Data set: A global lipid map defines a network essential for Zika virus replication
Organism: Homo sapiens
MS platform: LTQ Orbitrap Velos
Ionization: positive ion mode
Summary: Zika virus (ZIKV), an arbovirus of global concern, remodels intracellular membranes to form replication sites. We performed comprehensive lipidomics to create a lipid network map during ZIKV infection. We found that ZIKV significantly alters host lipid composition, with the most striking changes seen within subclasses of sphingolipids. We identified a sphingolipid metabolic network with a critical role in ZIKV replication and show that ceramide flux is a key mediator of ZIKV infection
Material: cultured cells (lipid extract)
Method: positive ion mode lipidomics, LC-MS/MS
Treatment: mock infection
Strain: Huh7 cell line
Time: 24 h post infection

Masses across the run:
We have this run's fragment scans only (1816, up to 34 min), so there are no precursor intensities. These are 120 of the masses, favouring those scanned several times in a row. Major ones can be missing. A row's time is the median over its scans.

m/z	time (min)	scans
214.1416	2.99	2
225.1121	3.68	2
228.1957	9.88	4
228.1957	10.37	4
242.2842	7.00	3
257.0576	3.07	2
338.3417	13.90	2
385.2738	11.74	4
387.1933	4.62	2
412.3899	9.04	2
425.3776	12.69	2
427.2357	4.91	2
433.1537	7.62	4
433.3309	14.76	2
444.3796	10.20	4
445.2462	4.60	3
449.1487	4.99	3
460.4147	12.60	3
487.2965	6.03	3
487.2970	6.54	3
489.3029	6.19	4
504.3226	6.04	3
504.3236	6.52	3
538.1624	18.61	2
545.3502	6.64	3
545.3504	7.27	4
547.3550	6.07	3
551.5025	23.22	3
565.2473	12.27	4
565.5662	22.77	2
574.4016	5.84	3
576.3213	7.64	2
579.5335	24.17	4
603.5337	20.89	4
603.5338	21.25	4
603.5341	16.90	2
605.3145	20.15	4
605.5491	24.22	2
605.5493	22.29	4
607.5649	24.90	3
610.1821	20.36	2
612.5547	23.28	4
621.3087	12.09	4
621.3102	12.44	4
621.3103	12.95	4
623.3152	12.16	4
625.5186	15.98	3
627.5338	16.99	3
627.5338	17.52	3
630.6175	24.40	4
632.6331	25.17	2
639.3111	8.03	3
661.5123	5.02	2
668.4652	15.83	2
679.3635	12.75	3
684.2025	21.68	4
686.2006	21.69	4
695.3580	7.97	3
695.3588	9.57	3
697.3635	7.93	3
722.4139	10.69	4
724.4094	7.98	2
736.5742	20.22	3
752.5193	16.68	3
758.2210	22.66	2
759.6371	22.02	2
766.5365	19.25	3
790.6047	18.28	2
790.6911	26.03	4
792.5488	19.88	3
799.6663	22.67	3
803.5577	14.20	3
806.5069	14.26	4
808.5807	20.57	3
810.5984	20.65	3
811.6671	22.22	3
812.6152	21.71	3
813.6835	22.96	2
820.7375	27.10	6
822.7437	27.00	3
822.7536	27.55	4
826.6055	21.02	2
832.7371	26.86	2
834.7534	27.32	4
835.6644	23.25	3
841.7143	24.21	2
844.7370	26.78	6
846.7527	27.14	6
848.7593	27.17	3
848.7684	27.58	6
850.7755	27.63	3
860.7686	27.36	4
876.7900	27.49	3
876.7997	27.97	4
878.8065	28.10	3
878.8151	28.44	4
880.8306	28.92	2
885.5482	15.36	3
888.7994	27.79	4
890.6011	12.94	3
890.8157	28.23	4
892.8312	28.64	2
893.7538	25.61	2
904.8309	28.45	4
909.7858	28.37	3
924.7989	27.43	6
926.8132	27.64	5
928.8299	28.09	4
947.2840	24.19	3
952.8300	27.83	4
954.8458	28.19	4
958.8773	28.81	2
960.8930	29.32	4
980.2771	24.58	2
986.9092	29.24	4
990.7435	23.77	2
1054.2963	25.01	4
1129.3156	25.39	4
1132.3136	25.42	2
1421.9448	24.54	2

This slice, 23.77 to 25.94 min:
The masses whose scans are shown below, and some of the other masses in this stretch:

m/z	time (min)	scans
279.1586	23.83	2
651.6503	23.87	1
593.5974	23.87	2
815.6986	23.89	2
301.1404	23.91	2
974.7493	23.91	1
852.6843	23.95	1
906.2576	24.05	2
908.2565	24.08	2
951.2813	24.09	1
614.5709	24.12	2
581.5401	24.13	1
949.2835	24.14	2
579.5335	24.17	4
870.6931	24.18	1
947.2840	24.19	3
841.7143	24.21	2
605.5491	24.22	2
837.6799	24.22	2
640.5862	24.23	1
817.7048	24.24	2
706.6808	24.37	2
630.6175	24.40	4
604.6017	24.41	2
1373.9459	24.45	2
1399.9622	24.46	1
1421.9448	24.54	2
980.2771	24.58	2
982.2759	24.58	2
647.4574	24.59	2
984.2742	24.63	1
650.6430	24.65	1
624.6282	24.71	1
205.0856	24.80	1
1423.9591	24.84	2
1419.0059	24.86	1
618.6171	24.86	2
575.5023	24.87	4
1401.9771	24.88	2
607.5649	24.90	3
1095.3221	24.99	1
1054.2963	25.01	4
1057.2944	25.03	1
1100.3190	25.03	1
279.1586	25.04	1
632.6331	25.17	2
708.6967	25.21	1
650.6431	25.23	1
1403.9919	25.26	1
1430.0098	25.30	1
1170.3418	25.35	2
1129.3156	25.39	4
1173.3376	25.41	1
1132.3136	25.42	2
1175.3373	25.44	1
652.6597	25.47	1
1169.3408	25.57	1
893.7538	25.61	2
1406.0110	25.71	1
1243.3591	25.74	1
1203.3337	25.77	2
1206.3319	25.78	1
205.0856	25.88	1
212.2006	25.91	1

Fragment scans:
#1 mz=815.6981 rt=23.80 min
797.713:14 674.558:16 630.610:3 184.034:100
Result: Best ion formula, uncertain: C47H96N2O6P+. Much of the strong signal is not assigned to this ion.

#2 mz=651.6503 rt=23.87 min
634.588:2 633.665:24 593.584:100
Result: Likely inorganic or metal-containing ion.

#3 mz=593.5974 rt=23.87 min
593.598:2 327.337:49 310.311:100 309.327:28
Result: [M+H]+ of C38H76N2O2; probably CCCCCCCCCCCCCCCCCC(=O)NCCNC(=O)CCCCCCCCCCCCCCCCC or a near isomer. Likely class: Fatty Acyls.
Assigned peaks: 593.598 C38H77N2O2+ precursor; 327.337 C20H43N2O+; 310.311 C20H40NO+; 309.327 C20H41N2+

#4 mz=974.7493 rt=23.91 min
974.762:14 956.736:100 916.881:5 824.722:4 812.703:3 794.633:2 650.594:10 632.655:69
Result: Likely the lipid Hex2Cer 42:1;O2 (C54H103NO13, [M+H]+). A better scan would help confirm this.
Assigned peaks: 956.736 C54H102NO12+ loss of H2O

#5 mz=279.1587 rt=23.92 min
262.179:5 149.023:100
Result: Ion C16H23O4+, likely [M+H]+ of C16H22O4; structure open. Likely class: Benzene and substituted derivatives.
Assigned peaks: 149.023 C8H5O3+

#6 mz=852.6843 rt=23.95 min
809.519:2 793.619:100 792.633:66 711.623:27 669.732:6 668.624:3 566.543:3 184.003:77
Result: Best ion formula, uncertain: C50H95NO7P+. A better scan would help confirm this.

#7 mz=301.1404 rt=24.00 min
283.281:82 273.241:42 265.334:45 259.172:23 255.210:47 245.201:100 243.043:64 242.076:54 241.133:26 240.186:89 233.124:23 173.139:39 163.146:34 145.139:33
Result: Best ion formula, uncertain: C16H22NaO4+.

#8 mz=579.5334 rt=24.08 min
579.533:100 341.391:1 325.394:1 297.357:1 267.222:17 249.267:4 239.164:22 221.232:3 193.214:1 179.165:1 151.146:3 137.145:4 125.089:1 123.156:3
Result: Ion formula C37H71O4+; adduct and structure open. A better scan would help confirm this.

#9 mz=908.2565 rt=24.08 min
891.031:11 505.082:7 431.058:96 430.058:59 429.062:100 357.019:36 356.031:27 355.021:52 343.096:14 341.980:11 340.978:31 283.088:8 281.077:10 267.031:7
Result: Likely siloxane background ion. A better scan would help confirm this.

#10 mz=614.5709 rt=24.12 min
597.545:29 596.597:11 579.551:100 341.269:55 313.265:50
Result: Best ion formula, uncertain: C37H76NO5+. Much of the strong signal is not assigned to this ion.

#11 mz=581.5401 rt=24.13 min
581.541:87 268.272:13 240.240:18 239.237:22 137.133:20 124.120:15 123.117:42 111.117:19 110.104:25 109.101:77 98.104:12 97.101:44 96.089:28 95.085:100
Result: Best ion formula, uncertain: C37H71O4+.

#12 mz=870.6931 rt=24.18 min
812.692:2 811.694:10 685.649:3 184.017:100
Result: Best ion formula, uncertain: C50H97NO8P+. A better scan would help confirm this.

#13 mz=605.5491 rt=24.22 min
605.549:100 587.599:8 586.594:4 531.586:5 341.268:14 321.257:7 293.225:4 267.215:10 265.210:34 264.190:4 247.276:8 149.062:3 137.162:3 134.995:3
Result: Ion formula C39H73O4+; adduct and structure open. A better scan would help confirm this.

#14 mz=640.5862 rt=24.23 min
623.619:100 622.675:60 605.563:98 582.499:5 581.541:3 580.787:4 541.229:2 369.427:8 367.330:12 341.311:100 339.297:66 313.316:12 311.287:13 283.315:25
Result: Best ion formula, uncertain: C39H78NO5+. Much of the strong signal is not assigned to this ion.

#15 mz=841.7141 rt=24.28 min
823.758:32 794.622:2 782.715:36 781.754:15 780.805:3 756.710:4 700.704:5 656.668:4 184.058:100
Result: Best ion formula, uncertain: C49H98N2O6P+. A better scan would help confirm this. Much of the strong signal is not assigned to this ion.

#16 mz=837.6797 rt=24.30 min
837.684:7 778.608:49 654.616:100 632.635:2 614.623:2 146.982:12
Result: Likely the lipid SM 42:1;O2 (C47H95N2O6P, [M+Na]+).
Assigned peaks: 837.684 C47H95N2NaO6P+ precursor; 778.608 C44H86NNaO6P+ loss of C3H9N; 146.982 C2H5NaO4P+

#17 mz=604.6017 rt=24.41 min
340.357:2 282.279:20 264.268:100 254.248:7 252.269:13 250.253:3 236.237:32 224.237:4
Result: Lipid: Cer 40:1;O2 (C40H79NO3, [M+H-H2O]+).
Assigned peaks: 282.279 C18H36NO+; 264.268 C18H34N+; 254.248 C16H32NO+; 252.269 C17H34N+; 236.237 C16H30N+; 224.237 C15H30N+

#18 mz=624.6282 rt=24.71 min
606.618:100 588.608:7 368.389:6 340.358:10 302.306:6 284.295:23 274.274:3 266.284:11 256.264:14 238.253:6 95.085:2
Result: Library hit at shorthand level: Cer 40:0;O2 | C40H81NO3 | [M+H]+. Compound class: ceramide.
Assigned peaks: 606.618 C40H80NO2+ loss of H2O; 588.608 C40H78NO+ loss of 2 H2O; 368.389 C24H50NO+; 340.358 C22H46NO+; 302.306 C18H40NO2+; 284.295 C18H38NO+; 274.274 C16H36NO2+; 266.284 C18H36N+; 256.264 C16H34NO+; 238.253 C16H32N+; 95.085 C7H11+

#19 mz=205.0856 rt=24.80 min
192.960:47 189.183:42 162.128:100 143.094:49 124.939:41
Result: Best ion formula, uncertain: C12H13O3+.

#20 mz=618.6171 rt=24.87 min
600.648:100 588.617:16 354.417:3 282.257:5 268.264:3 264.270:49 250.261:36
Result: Lipid: Cer 18:1;O2/23:0 (C41H81NO3, [M+H-H2O]+).
Assigned peaks: 264.270 C18H34N+

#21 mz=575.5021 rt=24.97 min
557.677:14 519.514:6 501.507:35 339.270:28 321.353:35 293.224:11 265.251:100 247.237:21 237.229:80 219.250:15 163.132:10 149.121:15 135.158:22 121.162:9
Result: Best ion formula, uncertain: C37H67O4+.

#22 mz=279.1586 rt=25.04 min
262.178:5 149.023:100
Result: Ion C16H23O4+, likely [M+H]+ of C16H22O4; structure open. Likely class: Benzene and substituted derivatives.
Possible structures for C16H22O4 [M+H]+ (probability): Dibutyl phthalate, CCCCOC(=O)c1ccccc1C(=O)OCCCC: 0.29; Diisobutyl phthalate, CC(C)COC(=O)c1ccccc1C(=O)OCC(C)C: 0.08; Octyl hydrogen phthalate, CCCCCCCCOC(=O)c1ccccc1C(=O)O: 0.06; other: 0.57
Assigned peaks: 149.023 C8H5O3+

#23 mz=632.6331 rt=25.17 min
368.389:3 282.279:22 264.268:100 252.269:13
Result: The fragments point to ceramide: Cer 18:1;O2/24:0, C42H83NO3, [M+H-H2O]+.
Assigned peaks: 282.279 C18H36NO+; 264.268 C18H34N+; 252.269 C17H34N+

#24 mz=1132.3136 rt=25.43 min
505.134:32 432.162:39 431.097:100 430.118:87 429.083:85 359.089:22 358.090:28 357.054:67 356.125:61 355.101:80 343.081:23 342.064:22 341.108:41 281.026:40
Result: Likely siloxane background ion. A better scan would help confirm this.

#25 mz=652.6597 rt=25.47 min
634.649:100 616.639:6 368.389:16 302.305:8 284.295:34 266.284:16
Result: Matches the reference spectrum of Cer 42:0;O2: C42H85NO3, ion [M+H]+. Class: ceramide.
Assigned peaks: 634.649 C42H84NO2+ loss of H2O; 616.639 C42H82NO+ loss of 2 H2O; 368.389 C24H50NO+; 302.305 C18H40NO2+; 284.295 C18H38NO+; 266.284 C18H36N+

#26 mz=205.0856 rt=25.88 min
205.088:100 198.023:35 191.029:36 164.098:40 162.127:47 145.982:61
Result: Best ion formula, uncertain: C12H13O3+.

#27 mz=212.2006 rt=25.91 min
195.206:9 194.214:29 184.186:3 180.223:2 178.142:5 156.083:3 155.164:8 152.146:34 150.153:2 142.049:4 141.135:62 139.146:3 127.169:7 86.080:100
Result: Best ion formula, uncertain: C13H26NO+. Much of the strong signal is not assigned to this ion.

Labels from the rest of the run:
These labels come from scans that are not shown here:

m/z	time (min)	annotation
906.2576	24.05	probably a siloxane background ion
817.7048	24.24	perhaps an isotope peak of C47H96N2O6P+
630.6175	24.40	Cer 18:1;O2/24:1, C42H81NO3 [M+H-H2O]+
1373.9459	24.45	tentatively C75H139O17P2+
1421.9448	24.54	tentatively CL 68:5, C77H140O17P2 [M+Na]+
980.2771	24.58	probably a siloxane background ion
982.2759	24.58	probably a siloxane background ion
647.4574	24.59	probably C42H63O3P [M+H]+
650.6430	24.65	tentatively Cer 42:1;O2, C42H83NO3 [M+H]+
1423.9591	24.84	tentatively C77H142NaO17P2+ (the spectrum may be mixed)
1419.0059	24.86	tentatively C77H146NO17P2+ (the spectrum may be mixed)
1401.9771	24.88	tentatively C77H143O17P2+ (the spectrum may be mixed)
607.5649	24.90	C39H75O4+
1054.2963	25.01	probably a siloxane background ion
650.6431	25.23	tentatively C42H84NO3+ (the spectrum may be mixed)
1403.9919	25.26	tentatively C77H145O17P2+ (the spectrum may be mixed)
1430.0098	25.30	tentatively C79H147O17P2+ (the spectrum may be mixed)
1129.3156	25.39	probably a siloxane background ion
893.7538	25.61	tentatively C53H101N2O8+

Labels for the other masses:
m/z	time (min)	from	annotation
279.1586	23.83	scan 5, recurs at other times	probably C16H22O4 [M+H]+ (perhaps background, or a peak's tail)
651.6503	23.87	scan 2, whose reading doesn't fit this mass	unknown
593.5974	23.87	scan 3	likely CCCCCCCCCCCCCCCCCC(=O)NCCNC(=O)CCCCCCCCCCCCCCCCC or an isomer, C38H76N2O2 [M+H]+, usually a lab contaminant
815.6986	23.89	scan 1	tentatively C47H96N2O6P+ (the spectrum may be mixed)
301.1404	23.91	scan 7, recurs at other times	tentatively C16H22NaO4+ (perhaps background, or a peak's tail)
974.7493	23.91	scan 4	likely Hex2Cer 42:1;O2, C54H103NO13 [M+H]+
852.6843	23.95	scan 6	tentatively C50H95NO7P+
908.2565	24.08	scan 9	probably a siloxane background ion
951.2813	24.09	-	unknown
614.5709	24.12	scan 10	tentatively C37H76NO5+ (the spectrum may be mixed)
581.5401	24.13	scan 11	perhaps an isotope peak of C37H71O4+
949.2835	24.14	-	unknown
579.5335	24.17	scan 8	probably C37H71O4+
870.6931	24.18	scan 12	tentatively C50H97NO8P+
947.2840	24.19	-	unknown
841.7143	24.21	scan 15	tentatively C49H98N2O6P+ (the spectrum may be mixed)
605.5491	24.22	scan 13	probably C39H73O4+
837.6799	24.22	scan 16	likely SM 42:1;O2, C47H95N2O6P [M+Na]+
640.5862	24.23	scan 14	tentatively C39H78NO5+ (the spectrum may be mixed)
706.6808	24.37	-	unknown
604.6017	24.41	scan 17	Cer 40:1;O2, C40H79NO3 [M+H-H2O]+
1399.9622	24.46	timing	probably [M+H]+ of the molecule that gives 1421.9448 (tentatively CL 68:5)
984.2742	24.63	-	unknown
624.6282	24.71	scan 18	putatively Cer 40:0;O2, C40H81NO3 [M+H]+
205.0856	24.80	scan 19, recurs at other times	tentatively C12H13O3+ (perhaps background, or a peak's tail)
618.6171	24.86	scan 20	Cer 18:1;O2/23:0, C41H81NO3 [M+H-H2O]+
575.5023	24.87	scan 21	tentatively C37H67O4+
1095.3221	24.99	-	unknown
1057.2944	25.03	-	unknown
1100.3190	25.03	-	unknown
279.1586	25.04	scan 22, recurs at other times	probably C16H22O4 [M+H]+ (perhaps background, or a peak's tail)
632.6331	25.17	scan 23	Cer 18:1;O2/24:0, C42H83NO3 [M+H-H2O]+
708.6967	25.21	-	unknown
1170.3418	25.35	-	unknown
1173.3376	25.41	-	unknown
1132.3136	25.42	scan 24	probably a siloxane background ion
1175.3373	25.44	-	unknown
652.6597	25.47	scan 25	putatively Cer 42:0;O2, C42H85NO3 [M+H]+
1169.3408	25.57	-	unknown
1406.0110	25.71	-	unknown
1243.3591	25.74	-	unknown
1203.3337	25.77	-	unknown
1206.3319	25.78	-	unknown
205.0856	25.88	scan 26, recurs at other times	tentatively C12H13O3+ (perhaps background, or a peak's tail)
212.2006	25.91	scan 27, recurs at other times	tentatively C13H26NO+ (the spectrum may be mixed) (perhaps background, or a peak's tail)

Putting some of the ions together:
- At 24.54 min, 2 masses probably come from one molecule, tentatively CL 68:5 (C77H140O17P2): 1421.9448 [M+Na]+ and 1399.9622 [M+H]+.